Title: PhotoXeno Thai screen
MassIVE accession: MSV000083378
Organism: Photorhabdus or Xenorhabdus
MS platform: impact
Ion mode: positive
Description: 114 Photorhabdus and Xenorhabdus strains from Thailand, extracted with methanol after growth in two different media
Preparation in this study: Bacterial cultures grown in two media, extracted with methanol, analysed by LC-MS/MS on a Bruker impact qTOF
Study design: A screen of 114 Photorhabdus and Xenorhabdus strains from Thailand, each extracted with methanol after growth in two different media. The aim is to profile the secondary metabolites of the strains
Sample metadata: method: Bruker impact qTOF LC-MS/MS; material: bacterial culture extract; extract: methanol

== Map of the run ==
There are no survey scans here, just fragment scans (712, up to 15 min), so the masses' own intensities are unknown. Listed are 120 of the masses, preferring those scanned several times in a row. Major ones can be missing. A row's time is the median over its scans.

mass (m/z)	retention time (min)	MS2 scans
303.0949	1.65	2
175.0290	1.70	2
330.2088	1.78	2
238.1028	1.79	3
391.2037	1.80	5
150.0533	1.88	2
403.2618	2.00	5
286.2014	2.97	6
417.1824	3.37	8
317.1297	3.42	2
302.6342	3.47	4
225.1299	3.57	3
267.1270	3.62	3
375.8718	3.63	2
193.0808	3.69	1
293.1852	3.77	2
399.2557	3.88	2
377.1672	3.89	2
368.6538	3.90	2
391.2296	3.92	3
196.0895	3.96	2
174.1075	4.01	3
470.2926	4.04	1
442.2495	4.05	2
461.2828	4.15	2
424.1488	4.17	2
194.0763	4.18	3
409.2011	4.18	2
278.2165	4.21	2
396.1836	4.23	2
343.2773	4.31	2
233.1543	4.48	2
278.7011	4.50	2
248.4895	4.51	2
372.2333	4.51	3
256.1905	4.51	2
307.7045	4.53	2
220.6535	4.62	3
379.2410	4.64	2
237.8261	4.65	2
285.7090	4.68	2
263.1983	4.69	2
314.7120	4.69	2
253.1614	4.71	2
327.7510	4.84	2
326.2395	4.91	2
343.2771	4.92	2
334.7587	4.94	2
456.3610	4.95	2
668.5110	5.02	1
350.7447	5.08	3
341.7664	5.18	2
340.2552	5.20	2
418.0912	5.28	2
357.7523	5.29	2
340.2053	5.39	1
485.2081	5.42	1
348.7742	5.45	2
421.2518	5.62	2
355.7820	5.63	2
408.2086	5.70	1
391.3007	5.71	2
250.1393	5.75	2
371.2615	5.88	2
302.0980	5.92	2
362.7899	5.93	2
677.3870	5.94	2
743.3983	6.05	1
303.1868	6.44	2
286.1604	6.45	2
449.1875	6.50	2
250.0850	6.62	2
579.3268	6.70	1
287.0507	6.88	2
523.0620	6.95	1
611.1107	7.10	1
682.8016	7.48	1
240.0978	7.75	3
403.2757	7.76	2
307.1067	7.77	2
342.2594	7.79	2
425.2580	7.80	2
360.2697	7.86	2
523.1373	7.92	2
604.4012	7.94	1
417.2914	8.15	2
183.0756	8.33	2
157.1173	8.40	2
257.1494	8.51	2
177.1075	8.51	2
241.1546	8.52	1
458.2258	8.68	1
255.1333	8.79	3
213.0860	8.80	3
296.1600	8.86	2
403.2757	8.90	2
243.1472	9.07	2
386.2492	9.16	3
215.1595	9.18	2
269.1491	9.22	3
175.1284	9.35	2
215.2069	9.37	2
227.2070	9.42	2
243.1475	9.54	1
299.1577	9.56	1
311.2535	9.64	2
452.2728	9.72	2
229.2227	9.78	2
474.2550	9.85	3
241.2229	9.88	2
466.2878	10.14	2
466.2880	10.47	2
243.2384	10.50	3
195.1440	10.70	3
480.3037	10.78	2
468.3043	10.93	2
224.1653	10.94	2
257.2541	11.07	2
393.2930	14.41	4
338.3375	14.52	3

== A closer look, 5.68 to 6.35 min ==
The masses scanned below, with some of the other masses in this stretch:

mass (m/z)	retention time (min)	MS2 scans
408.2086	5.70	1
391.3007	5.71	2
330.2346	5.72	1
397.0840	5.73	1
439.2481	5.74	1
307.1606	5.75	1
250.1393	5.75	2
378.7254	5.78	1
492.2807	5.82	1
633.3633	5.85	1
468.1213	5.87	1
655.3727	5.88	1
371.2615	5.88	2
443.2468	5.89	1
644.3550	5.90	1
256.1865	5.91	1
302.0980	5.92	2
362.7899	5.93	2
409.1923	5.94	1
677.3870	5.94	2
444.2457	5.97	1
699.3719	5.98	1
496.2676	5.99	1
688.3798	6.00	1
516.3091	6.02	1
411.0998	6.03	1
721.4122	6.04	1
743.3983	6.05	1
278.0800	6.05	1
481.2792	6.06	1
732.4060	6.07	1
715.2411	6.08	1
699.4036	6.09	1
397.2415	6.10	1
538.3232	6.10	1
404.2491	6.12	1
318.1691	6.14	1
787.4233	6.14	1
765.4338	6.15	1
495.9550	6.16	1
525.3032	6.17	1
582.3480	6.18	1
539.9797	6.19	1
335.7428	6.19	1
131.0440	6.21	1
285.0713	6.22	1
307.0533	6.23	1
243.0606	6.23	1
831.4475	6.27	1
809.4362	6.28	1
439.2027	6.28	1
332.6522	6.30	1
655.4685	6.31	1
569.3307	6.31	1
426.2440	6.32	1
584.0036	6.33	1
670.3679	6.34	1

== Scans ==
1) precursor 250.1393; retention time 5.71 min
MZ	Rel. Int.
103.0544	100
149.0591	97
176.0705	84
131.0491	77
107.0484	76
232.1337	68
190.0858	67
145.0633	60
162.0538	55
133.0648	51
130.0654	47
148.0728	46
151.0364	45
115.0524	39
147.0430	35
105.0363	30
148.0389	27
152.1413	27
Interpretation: Ion formula C14H20NO3+; adduct and structure open. This scan alone may not settle the call. (p = 0.93).
Peaks: 103.0544 = C8H7+; 107.0484 = C7H7O+; 115.0524 = C9H7+; 130.0654 = C9H8N+; 131.0491 = C9H7O+; 133.0648 = C9H9O+; 145.0633 = C10H9O+; 147.0430 = C9H7O2+; 148.0389 = C8H6NO2+; 149.0591 = C9H9O2+; 151.0364 = C8H7O3+ loss of C6H13N; 152.1413 = C10H18N+ loss of C4H2O3; 162.0538 = C9H8NO2+ loss of C5H12O; 176.0705 = C10H10NO2+ loss of C4H10O; 190.0858 = C11H12NO2+ loss of C3H8O; 232.1337 = C14H18NO2+ loss of H2O

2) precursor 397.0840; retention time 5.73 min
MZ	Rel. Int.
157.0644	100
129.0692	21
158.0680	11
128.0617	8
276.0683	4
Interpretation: Best ion formula, uncertain: C17H21N2O5S2+. (p = 0.61).
Peaks: 129.0692 = C10H9+; 157.0644 = C11H9O+
Possible structures for C17H20N2O5S2 [M+H]+ (probability): NC(CSSCC(NC(=O)C=CC=Cc1ccccc1)C(=O)O)C(=O)O (in silico): 0.16; none of these: 0.84

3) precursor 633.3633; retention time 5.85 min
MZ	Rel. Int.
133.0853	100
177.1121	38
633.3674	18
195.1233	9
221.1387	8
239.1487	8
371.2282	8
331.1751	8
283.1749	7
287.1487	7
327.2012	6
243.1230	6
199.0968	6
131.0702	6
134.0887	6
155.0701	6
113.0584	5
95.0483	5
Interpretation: Best ion formula, uncertain: C28H57O15+. This scan alone may not settle the call. (p = 0.70).
Peaks: 95.0483 = C6H7O+; 113.0584 = C6H9O2+; 131.0702 = C6H11O3+; 133.0853 = C6H13O3+; 155.0701 = C8H11O3+; 177.1121 = C8H17O4+; 195.1233 = C8H19O5+; 199.0968 = C10H15O4+; 221.1387 = C10H21O5+; 239.1487 = C10H23O6+; 243.1230 = C12H19O5+; 283.1749 = C12H27O7+; 287.1487 = C14H23O6+; 327.2012 = C14H31O8+; 331.1751 = C16H27O7+; 371.2282 = C16H35O9+; 633.3674 = precursor
Possible structures for C28H56O15 [M+H]+ (probability): COC(=O)CCOCCOCCOCCOCCOCCOCCOCCOCCOCCOCCOCCOCCO: 0.27; CC(=O)OCCOCCOCCOCCOCCOCCOCCOCCOCCOCCOCCOCCOCCO: 0.07; none of these: 0.66

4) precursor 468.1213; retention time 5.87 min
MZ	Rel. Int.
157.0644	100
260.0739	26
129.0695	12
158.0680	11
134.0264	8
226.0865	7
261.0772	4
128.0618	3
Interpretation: Formula candidates: C20H26N3O6S2+, score 0.10.

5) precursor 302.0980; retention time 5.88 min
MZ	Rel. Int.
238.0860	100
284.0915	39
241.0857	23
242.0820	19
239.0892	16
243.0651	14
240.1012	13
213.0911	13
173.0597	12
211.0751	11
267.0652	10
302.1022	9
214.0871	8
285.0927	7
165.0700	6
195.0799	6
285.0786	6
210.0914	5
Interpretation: Reads as metal adduct ion. (p = 0.71)

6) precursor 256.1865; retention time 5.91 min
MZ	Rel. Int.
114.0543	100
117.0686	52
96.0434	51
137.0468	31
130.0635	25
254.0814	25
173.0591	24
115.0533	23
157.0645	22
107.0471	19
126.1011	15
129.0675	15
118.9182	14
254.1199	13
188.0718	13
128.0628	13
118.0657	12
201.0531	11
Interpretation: Formula candidates: C14H26NO3+, score 0.25.

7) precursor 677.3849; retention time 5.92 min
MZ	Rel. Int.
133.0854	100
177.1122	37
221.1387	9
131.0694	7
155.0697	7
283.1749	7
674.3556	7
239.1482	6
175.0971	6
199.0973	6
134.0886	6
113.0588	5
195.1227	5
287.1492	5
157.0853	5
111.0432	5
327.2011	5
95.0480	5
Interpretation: Formula candidates: C37H57O11+, score 0.22.

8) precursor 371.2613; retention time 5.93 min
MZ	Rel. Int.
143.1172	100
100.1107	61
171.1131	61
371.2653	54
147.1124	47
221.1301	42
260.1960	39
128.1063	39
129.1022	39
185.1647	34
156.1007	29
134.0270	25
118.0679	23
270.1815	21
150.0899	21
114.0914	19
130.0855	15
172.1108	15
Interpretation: Low-mass fragments fit 100.1107 C6H14N+.

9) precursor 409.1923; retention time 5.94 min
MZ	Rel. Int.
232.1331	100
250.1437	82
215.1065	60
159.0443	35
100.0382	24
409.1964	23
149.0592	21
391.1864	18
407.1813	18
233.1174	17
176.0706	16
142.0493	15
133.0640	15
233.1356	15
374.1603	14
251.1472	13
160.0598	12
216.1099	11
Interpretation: C20H29N2O7+; most likely C20H28N2O7 as [M+H]+. No structure assigned. (p = 0.84).
Peaks: 100.0382 = C4H6NO2+; 133.0640 = C9H9O+; 142.0493 = C6H8NO3+; 149.0592 = C9H9O2+; 159.0443 = C10H7O2+; 160.0598 = C6H10NO4+; 176.0706 = C10H10NO2+; 215.1065 = C14H15O2+; 232.1331 = C14H18NO2+; 233.1174 = C14H17O3+; 250.1437 = C14H20NO3+; 374.1603 = C20H24NO6+ loss of H2O + NH3; 391.1864 = C20H27N2O6+ loss of H2O; 409.1964 = precursor
Possible structures (probability): Bacillcoumacin B, CC(=O)NCC(O)C(O)C(=O)NC(CC(C)C)C1Cc2cccc(O)c2C(=O)O1 as [M+H]+: 0.06; Bacillcoumacin D, CC(C)CC(NC(=O)C(O)C1CCC(=O)O1)C1Cc2cccc(O)c2C(=O)O1 as [M+NH4]+: 0.04; none of these: 0.90

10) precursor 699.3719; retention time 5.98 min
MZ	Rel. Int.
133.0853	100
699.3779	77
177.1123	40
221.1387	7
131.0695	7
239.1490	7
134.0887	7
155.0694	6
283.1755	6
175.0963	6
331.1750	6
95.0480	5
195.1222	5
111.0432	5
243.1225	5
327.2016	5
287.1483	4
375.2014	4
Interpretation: Formula candidates: C32H59O16+, score 0.29; C39H55O11+, score 0.15.

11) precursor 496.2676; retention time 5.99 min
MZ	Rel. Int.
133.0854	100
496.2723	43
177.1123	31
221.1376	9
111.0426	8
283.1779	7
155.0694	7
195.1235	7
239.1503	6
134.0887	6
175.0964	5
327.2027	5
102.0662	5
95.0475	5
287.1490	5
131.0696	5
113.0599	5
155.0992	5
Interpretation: Formula candidates: C29H38NO6+, score 0.53. Under C29H38NO6+: assigned ions: 287.1490 C14H23O6+, 175.0964 C8H15O4+, 155.0694 C8H11O3+, 131.0696 C6H11O3+, 113.0599 C6H9O2+, 111.0426 C6H7O2+, 95.0475 C6H7O+.

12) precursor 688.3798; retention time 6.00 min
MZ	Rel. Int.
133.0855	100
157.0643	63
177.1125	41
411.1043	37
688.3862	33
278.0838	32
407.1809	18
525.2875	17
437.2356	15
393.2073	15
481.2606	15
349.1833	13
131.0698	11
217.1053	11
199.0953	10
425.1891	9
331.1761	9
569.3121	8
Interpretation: Formula candidates: C41H54NO8+, score 0.14.

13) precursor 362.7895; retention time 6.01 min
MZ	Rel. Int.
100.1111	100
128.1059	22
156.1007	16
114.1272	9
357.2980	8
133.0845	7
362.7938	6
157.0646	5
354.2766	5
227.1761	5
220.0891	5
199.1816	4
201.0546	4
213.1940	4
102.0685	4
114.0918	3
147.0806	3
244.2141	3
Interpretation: Low-mass fragments fit 114.1272 C7H16N+, 100.1111 C6H14N+.

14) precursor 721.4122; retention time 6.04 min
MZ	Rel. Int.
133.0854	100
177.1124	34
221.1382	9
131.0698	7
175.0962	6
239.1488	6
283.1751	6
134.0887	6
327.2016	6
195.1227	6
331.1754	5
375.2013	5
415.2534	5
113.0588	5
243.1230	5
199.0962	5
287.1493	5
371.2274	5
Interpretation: Formula candidates: C39H61O12+, score 0.20.

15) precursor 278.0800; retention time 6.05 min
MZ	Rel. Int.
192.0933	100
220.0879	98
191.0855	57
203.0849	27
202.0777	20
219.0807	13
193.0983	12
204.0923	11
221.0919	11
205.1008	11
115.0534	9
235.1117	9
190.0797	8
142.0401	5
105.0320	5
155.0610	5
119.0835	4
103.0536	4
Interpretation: Reads as calcium adduct ion (CaC13H18O4+). (p = 0.57)

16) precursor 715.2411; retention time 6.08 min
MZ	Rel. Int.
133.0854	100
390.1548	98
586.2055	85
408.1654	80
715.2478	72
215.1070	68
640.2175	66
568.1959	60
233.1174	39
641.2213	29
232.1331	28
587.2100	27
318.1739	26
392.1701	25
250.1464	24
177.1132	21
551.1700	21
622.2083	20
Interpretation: Formula candidates: C33H39N4O14+, score 0.13. Losses from the precursor: C5H7NO3 to 586.2055.

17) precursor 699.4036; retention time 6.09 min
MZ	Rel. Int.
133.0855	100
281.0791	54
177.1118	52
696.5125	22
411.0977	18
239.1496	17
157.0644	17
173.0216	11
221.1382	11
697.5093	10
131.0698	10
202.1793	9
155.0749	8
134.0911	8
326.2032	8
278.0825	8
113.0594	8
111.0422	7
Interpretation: Formula candidates: C42H53F2N4O3+, score 0.34.

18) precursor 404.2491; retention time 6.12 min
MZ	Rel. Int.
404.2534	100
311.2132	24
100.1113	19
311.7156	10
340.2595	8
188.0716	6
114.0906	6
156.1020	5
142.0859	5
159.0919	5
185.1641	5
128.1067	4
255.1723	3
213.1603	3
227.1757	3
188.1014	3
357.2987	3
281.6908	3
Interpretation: Low-mass fragments fit 100.1113 C6H14N+.

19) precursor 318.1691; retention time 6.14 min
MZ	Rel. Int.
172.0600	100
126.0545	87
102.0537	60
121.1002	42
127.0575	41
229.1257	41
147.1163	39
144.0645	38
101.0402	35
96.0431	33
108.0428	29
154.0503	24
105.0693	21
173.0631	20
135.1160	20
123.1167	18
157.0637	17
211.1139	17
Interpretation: Formula candidates: C15H28NO4S+, score 0.52. Top candidate: [M+H]+ of C15H27NO4S. Under C15H28NO4S+: fragments: 229.1257 C12H21O2S+, 211.1139 C12H19OS+, 172.0600 C7H10NO4+, 157.0637 C11H9O+, 154.0503 C7H8NO3+, 147.1163 C11H15+, 144.0645 C6H10NO3+, 135.1160 C10H15+, 126.0545 C6H8NO2+, 123.1167 C9H15+, 121.1002 C9H13+, 108.0428 C6H6NO+, 105.0693 C8H9+, 102.0537 C4H8NO2+, 101.0402 C5H9S+, 96.0431 C5H6NO+.

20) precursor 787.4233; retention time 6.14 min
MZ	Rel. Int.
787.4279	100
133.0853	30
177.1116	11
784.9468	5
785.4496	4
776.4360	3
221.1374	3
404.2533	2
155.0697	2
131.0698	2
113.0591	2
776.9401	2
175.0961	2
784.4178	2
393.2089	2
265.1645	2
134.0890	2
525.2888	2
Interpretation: Best ion formula, uncertain: C36H67O18+. (p = 0.77).
Peaks: 113.0591 = C6H9O2+; 131.0698 = C6H11O3+; 133.0853 = C6H13O3+; 155.0697 = C8H11O3+; 175.0961 = C8H15O4+; 177.1116 = C8H17O4+; 221.1374 = C10H21O5+; 265.1645 = C12H25O6+; 393.2089 = C18H33O9+; 525.2888 = C24H45O12+; 787.4279 = precursor

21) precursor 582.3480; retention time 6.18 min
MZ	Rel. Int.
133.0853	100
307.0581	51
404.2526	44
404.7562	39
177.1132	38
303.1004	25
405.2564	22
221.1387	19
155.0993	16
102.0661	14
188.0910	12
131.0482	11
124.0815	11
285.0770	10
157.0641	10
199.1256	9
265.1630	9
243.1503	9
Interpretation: Formula candidates: C31H53NO7P+, score 0.08.

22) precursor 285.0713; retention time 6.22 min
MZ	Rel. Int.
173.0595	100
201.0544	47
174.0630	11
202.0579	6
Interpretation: Formula candidates: C14H14NaO5+, score 0.26.

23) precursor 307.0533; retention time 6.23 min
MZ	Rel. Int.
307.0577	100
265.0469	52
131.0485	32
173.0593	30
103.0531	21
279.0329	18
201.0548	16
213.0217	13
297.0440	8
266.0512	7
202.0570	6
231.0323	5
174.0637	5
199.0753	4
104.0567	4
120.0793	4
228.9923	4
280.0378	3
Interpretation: Reads as calcium adduct ion (CaC13H17NO3S+). (p = 0.53)

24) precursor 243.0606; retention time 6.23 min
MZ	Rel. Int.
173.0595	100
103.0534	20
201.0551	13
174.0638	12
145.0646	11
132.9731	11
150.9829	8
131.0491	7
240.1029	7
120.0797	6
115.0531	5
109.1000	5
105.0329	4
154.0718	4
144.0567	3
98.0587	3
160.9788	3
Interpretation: Best ion formula, uncertain: C12H12NaO4+. (p = 0.65).
Peaks: 103.0534 = C8H7+; 115.0531 = C9H7+; 131.0491 = C9H7O+; 145.0646 = C10H9O+ loss of C2H3NaO3; 173.0595 = C11H9O2+ loss of CH3NaO2; 201.0551 = C12H9O3+

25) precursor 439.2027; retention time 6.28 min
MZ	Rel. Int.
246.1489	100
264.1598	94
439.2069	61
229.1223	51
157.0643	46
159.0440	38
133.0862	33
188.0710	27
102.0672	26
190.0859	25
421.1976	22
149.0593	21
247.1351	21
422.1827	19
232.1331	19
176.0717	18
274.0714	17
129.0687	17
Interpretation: C21H31N2O8+; most likely C21H30N2O8 as [M+H]+. No structure assigned. (p = 0.86).
Peaks: 129.0687 = C10H9+; 133.0862 = C6H13O3+; 149.0593 = C9H9O2+; 157.0643 = C11H9O+; 159.0440 = C10H7O2+; 176.0717 = C10H10NO2+; 188.0710 = C11H10NO2+; 190.0859 = C11H12NO2+; 229.1223 = C15H17O2+; 232.1331 = C14H18NO2+; 246.1489 = C15H20NO2+; 264.1598 = C15H22NO3+; 421.1976 = C21H29N2O7+ loss of H2O; 422.1827 = C21H28NO8+ loss of NH3; 439.2069 = precursor
Possible structures for C21H30N2O8 [M+H]+ (probability): COc1cccc2c1C(=O)OC(C(CC(C)C)NC(=O)C(O)C(O)C(N)CC(=O)O)C2: 0.22; none of these: 0.78

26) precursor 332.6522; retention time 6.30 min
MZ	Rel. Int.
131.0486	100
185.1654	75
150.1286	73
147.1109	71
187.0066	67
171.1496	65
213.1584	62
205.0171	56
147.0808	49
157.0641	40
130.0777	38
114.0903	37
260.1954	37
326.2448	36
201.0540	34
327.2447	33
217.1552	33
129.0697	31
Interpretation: Not annotated.

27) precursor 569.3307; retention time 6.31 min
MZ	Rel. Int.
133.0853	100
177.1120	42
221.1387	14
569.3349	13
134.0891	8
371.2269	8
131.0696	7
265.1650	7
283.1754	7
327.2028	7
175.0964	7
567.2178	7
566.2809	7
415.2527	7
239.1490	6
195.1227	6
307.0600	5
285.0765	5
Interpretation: Best ion formula, uncertain: C31H45N4O6+. This ion alone may not settle the call. (p = 0.63).
Peaks: 131.0696 = C6H11O3+; 283.1754 = C13H23N4O3+; 569.3349 = precursor

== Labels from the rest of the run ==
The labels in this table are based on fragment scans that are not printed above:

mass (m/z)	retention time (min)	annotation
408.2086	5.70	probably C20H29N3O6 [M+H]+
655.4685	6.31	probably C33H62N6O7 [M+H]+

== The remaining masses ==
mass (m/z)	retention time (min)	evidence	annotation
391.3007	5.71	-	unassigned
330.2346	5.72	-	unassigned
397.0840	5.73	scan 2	tentatively C17H21N2O5S2+
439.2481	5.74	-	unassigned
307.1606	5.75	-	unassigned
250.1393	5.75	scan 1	probably C14H20NO3+
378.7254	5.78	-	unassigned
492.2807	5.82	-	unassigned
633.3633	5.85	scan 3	tentatively C28H57O15+, in a PEG-type series, so probably a contaminant
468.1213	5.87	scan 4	unassigned
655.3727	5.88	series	likely a PEG-type polymer or detergent, in a series with steps of C2H4O
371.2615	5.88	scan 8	unassigned
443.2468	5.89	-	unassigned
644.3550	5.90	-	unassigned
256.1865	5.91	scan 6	unassigned
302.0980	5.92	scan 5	probably a metal adduct ion
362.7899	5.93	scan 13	unassigned
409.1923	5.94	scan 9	probably C20H28N2O7 [M+H]+
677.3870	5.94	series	likely a PEG-type polymer or detergent, in a series with steps of C2H4O
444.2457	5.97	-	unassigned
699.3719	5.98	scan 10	unassigned
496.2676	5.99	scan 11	unassigned
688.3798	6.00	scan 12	unassigned
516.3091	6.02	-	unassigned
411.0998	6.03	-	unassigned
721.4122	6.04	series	likely a PEG-type polymer or detergent, in a series with steps of C2H4O
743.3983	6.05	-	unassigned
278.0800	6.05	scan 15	probably a calcium adduct ion
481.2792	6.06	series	likely a PEG-type polymer or detergent, in a series with steps of C2H4O
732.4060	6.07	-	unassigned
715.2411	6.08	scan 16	unassigned
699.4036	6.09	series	likely a PEG-type polymer or detergent, in a series with steps of C2H4O
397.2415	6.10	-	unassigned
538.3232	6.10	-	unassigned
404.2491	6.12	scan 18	unassigned
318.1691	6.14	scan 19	unassigned
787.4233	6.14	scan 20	tentatively C36H67O18+
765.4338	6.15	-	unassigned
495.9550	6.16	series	likely a PEG-type polymer or detergent, in a series with steps of C2H4O
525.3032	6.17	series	likely a PEG-type polymer or detergent, in a series with steps of C2H4O
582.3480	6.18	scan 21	unassigned
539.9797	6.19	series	likely a PEG-type polymer or detergent, in a series with steps of C2H4O
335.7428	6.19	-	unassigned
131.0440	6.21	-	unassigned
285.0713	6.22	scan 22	unassigned
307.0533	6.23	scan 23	probably a calcium adduct ion
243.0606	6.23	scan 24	tentatively C12H12NaO4+
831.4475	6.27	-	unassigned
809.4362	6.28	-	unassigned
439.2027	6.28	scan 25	probably C21H30N2O8 [M+H]+
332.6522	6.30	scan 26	unassigned
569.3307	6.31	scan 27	tentatively C31H45N4O6+
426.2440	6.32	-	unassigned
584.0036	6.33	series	likely a PEG-type polymer or detergent, in a series with steps of C2H4O
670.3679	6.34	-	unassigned